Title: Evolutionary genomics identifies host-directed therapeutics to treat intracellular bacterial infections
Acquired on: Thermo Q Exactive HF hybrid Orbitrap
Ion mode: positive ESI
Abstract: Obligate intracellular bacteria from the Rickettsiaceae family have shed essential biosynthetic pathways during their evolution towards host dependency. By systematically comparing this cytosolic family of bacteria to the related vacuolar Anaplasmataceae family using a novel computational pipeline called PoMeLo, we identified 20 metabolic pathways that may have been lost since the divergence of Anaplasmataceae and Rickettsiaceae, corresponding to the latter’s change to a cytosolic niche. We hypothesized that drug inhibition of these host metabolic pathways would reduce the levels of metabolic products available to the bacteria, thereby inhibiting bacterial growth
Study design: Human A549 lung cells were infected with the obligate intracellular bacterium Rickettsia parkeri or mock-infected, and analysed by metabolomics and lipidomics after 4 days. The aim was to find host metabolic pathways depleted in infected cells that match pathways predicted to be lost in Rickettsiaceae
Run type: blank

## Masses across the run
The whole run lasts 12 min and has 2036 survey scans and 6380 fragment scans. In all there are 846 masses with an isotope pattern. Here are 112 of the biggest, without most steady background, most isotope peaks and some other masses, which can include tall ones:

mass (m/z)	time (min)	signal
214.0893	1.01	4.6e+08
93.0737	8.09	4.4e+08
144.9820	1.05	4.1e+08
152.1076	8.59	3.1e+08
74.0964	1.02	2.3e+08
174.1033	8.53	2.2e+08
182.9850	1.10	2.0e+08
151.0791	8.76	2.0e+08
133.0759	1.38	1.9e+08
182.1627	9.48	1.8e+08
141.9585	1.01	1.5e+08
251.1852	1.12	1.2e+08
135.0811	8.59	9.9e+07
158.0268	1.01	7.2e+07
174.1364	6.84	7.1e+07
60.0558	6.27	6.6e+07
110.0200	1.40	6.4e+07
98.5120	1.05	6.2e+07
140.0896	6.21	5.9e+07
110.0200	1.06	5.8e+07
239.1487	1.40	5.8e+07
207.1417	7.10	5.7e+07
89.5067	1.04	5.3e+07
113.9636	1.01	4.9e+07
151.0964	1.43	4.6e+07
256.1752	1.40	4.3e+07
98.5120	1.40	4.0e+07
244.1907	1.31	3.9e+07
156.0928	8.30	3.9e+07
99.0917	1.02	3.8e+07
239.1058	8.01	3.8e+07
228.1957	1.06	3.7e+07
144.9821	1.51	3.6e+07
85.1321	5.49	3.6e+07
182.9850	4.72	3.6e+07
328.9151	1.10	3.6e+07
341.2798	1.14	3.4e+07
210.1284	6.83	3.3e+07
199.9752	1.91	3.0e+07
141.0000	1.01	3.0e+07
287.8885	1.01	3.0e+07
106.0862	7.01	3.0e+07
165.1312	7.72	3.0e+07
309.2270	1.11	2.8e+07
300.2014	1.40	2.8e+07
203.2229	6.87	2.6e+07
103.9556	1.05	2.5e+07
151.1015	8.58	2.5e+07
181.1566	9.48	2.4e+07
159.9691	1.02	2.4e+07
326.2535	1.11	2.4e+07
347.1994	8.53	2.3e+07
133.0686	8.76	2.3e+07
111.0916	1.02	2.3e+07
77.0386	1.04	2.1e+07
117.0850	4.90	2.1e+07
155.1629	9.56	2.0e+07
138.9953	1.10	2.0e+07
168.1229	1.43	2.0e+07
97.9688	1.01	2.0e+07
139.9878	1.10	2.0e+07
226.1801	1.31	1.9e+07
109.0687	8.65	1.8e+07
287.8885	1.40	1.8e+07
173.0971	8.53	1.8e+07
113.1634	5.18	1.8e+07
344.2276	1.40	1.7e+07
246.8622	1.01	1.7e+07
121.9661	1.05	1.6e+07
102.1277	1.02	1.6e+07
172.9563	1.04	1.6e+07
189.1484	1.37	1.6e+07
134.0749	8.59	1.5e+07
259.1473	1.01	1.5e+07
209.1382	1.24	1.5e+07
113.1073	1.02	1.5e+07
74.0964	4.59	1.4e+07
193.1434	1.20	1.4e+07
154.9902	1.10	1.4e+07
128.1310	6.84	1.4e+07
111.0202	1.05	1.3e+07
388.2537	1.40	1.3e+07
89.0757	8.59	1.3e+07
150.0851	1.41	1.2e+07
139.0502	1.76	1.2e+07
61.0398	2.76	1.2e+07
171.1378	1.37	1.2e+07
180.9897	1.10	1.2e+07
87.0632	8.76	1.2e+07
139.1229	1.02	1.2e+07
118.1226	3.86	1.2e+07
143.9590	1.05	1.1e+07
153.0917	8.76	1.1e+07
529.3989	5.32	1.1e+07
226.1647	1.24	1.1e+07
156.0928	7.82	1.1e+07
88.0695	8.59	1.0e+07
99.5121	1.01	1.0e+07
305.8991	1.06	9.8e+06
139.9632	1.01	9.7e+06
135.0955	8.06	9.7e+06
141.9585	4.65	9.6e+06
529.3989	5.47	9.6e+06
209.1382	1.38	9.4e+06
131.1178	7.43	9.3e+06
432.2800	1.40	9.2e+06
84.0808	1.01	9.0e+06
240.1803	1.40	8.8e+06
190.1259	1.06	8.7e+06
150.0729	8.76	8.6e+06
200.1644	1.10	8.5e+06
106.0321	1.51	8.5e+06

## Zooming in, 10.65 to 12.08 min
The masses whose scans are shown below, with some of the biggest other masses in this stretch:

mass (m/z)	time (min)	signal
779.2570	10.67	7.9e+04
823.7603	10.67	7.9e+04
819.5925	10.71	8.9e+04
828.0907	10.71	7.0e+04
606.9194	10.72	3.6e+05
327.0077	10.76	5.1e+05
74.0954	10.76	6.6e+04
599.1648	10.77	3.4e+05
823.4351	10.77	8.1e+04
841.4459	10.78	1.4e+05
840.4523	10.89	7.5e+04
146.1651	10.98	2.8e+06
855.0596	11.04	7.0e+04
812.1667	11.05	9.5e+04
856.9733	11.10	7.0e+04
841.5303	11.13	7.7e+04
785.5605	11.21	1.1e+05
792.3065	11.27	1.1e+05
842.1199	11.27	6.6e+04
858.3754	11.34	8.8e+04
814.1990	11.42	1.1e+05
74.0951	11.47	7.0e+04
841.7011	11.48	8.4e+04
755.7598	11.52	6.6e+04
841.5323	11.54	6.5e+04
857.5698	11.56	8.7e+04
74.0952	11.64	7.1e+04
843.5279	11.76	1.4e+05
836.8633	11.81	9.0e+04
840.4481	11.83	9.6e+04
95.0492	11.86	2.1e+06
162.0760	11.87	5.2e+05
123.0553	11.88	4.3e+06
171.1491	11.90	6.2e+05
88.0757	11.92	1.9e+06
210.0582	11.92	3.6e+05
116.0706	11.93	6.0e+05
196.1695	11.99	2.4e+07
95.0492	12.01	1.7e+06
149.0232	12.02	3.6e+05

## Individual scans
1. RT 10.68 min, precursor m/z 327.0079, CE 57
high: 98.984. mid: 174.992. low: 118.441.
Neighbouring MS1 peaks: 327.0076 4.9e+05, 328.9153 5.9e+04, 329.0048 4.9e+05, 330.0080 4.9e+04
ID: The ion is C9H19Cl3O4P+. Confidence 0.93. Likely class: Organic phosphoric acids and derivatives.

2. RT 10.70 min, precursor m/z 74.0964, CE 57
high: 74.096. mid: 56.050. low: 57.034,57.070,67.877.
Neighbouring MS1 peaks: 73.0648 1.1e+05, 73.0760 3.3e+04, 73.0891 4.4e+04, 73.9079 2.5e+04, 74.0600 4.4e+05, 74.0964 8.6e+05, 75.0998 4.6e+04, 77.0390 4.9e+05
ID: Ion formula probably C4H12N+.

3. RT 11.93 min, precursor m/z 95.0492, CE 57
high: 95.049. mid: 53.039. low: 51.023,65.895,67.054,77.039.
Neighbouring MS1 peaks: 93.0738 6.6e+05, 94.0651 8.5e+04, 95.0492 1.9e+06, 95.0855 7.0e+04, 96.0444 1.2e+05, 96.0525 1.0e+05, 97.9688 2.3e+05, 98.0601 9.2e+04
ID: The ion is C6H7O+. Possibly formed in the source. Confidence 1.00.
Peak assignments:
- 95.049: precursor
- 77.039: C6H5+ (H2O lost)
- 67.054: C5H7+ (CO lost)
- 53.039: C4H5+ (C2H2O lost)
- 51.023: C4H3+ (C2H4O lost)

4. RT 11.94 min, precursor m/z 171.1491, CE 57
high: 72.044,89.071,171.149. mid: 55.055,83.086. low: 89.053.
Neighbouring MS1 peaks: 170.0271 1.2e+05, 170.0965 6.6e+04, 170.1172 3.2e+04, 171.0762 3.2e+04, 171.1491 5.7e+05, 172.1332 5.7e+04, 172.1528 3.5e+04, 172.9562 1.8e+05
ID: C9H19N2O+; most likely C9H18N2O as [M+H]+. No structure assigned. Confidence 0.98.
Structure candidates for C9H18N2O [M+H]+, most likely first:
- 3-Cyclohexyl-1,1-dimethylurea, CN(C)C(=O)NC1CCCCC1: 0.29
- something else: 0.71
Peak assignments:
- 171.149: precursor
- 89.071: C3H9N2O+ (C6H10 lost)
- 83.086: C6H11+ (C3H8N2O lost)
- 72.044: C3H6NO+ (C6H13N lost)
- 55.055: C4H7+

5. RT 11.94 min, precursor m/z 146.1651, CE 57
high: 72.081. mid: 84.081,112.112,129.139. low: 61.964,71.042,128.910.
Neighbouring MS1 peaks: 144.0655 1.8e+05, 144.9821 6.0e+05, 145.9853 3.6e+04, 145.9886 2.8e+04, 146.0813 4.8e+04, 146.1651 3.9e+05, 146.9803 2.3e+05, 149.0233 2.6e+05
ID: [M+H]+ of C7H19N3: spermidine, NCCCCNCCCN. Confidence 0.94. Likely class: Organonitrogen compounds.
Structure candidates for C7H19N3 [M+H]+, most likely first:
- spermidine, NCCCCNCCCN: 0.94
- something else: 0.06
Peak assignments:
- 129.139: C7H17N2+ (NH3 lost)
- 72.081: C4H10N+ (C3H10N2 lost)

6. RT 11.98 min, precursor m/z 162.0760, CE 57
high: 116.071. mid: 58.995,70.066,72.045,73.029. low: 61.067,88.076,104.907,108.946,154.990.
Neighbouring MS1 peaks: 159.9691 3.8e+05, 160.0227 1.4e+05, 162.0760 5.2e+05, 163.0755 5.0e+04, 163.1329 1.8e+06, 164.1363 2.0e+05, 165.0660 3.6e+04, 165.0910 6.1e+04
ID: C6H12NO4+; most likely C6H11NO4 as [M+H]+. No structure assigned. Confidence 0.95. Likely class: Carboxylic acids and derivatives.
Peak assignments:
- 116.071: C5H10NO2+ (CH2O2 lost)
- 88.076: C4H10NO+ (C2H2O3 lost)
- 73.029: C3H5O2+ (C3H7NO2 lost)
- 72.045: C3H6NO+ (C3H6O3 lost)
- 70.066: C4H8N+ (C2H4O4 lost)

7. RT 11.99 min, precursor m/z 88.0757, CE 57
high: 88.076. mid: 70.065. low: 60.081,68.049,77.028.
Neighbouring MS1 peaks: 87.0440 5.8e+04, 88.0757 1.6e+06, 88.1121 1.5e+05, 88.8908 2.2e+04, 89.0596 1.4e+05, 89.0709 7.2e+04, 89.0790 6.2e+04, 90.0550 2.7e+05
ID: C4H10NO+; most likely C4H9NO as [M+H]+. No structure assigned. Confidence 0.97.
Structure candidates for C4H9NO [M+H]+, most likely first:
- Morpholine, C1COCCN1: 0.22
- 2-(1-Aziridinyl)ethanol, OCCN1CC1: 0.06
- something else: 0.72
Peak assignments:
- 88.076: precursor
- 70.065: C4H8N+ (H2O lost)
- 60.081: C3H10N+ (CO lost)

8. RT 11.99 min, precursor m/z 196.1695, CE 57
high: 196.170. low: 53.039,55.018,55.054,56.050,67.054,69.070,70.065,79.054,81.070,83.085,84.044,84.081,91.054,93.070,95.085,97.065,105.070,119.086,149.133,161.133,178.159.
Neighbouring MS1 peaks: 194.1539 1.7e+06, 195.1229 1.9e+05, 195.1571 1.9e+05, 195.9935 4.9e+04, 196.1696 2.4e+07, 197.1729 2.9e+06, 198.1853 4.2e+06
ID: C12H22NO+; most likely C12H21NO as [M+H]+. No structure assigned. Confidence 0.75.
Structure candidates for C12H21NO [M+H]+, most likely first:
- 5-[(E)-oct-1-enyl]pyrrolidin-2-one, CCCCCCC=CC1CCC(=O)N1: 0.16
- something else: 0.84
Peak assignments:
- 196.170: precursor
- 178.159: C12H20N+ (H2O lost)
- 161.133: C12H17+ (H2O + NH3 lost)
- 149.133: C11H17+ (CH5NO lost)
- 119.086: C9H11+
- 105.070: C8H9+
- 97.065: C6H9O+ (C6H13N lost)
- 95.085: C7H11+
- 93.070: C7H9+
- 91.054: C7H7+
- 84.081: C5H10N+
- 84.044: C4H6NO+
- 83.085: C6H11+
- 81.070: C6H9+
- 79.054: C6H7+
- 70.065: C4H8N+
- 69.070: C5H9+
- 67.054: C5H7+
- 56.050: C3H6N+
- 55.054: C4H7+
- 55.018: C3H3O+
- 53.039: C4H5+

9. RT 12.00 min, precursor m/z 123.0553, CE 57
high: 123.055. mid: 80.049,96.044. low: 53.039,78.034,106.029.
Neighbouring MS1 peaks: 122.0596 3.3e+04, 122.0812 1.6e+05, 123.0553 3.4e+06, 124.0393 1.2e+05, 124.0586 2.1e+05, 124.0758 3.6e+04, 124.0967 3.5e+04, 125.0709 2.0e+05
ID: Neutral formula C6H6N2O ([M+H]+); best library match Nicotinamide, SMILES NC(=O)c1cccnc1. Class: Organoheterocyclic compounds / Pyridines and derivatives.
Peak assignments:
- 123.055: precursor
- 106.029: C6H4NO+ (NH3 lost)
- 96.044: C5H6NO+ (HCN lost)
- 80.049: C5H6N+ (HNCO lost)
- 78.034: C5H4N+ (CH3NO lost)
- 53.039: C4H5+ (C2H2N2O lost)

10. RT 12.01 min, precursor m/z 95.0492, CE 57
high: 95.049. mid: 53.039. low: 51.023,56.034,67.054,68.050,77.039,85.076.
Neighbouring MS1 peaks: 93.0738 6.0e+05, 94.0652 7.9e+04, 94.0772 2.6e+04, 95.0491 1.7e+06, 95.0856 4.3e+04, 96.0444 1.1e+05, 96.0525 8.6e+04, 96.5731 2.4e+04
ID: The ion is C6H7O+. Confidence 1.00.
Peak assignments:
- 95.049: precursor
- 77.039: C6H5+ (H2O lost)
- 67.054: C5H7+ (CO lost)
- 53.039: C4H5+ (C2H2O lost)
- 51.023: C4H3+ (C2H4O lost)

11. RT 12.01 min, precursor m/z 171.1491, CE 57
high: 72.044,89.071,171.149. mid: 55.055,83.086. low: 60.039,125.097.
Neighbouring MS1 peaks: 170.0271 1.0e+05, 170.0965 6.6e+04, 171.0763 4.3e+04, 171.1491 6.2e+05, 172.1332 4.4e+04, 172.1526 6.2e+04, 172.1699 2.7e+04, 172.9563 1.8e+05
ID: C9H19N2O+; most likely C9H18N2O as [M+H]+. No structure assigned. Confidence 0.89.
Structure candidates for C9H18N2O [M+H]+, most likely first:
- 3-Cyclohexyl-1,1-dimethylurea, CN(C)C(=O)NC1CCCCC1: 0.28
- something else: 0.72
Peak assignments:
- 171.149: precursor
- 89.071: C3H9N2O+ (C6H10 lost)
- 83.086: C6H11+ (C3H8N2O lost)
- 72.044: C3H6NO+ (C6H13N lost)
- 55.055: C4H7+

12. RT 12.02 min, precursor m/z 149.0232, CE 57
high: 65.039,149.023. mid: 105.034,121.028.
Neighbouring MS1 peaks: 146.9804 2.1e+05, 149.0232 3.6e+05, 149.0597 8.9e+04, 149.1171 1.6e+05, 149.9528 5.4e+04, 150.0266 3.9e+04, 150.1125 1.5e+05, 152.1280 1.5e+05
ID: The ion is C8H5O3+. Possibly formed in the source. Confidence 1.00.
Peak assignments:
- 149.023: precursor
- 121.028: C7H5O2+ (CO lost)
- 105.034: C7H5O+ (CO2 lost)
- 65.039: C5H5+ (C3O3 lost)

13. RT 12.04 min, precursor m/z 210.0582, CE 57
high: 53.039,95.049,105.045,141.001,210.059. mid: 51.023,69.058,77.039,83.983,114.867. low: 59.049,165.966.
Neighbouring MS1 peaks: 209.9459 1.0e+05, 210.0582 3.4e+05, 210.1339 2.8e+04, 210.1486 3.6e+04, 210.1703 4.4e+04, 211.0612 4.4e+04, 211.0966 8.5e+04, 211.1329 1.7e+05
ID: The ion is C10H12NO2S+. Confidence 0.98. Likely class: Benzene and substituted derivatives.
Peak assignments:
- 210.059: precursor
- 141.001: C6H5O2S+ (C4H7N lost)
- 95.049: C6H7O+
- 77.039: C6H5+
- 59.049: C3H7O+
- 53.039: C4H5+
- 51.023: C4H3+

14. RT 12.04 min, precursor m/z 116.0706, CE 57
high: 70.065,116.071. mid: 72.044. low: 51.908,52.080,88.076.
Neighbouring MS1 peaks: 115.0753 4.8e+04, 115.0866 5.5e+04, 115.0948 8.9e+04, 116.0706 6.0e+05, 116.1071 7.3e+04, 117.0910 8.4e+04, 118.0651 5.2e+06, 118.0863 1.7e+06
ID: The ion is C5H10NO2+. Confidence 1.00. Likely class: Carboxylic acids and derivatives.
Structure candidates for C5H11NO3 [M+H-H2O]+, most likely first:
- N,N-Bis(2-hydroxyethyl)formamide, O=CN(CCO)CCO: 0.25
- something else: 0.75
Peak assignments:
- 116.071: precursor
- 88.076: C4H10NO+ (CO lost)
- 72.044: C3H6NO+ (C2H4O lost)
- 70.065: C4H8N+ (CH2O2 lost)

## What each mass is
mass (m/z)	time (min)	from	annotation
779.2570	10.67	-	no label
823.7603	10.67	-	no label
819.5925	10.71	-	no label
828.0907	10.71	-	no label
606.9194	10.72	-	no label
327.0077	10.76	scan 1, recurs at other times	C9H19Cl3O4P+ (perhaps background, or a peak's tail)
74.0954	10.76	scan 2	tentatively C4H12N+
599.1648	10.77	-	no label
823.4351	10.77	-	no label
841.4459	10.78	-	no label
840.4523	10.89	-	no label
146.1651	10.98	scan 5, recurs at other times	spermidine, C7H19N3 [M+H]+ (perhaps background, or a peak's tail)
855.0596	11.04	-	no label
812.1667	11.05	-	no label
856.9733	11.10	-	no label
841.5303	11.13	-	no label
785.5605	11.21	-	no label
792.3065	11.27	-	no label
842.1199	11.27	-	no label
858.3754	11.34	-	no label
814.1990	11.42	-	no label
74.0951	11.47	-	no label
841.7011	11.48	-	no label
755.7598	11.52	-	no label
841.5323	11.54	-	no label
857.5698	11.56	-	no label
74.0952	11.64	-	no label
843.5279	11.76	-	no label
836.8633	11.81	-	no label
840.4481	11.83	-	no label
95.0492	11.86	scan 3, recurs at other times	C6H7O+ (perhaps background, or a peak's tail)
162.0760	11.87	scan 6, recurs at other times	probably C6H11NO4 [M+H]+ (perhaps background, or a peak's tail)
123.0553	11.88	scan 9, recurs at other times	putatively Nicotinamide, C6H6N2O [M+H]+ (perhaps background, or a peak's tail)
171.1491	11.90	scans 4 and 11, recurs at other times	probably C9H18N2O [M+H]+ (perhaps background, or a peak's tail)
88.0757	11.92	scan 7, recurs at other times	probably C4H9NO [M+H]+ (perhaps background, or a peak's tail)
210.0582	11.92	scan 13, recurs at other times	C10H12NO2S+ (perhaps background, or a peak's tail)
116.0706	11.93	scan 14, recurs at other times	C5H10NO2+ (perhaps background, or a peak's tail)
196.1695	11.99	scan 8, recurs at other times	probably C12H21NO [M+H]+ (perhaps background, or a peak's tail)
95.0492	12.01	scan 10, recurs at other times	C6H7O+ (perhaps background, or a peak's tail)
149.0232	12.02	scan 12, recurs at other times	C8H5O3+ (perhaps background, or a peak's tail)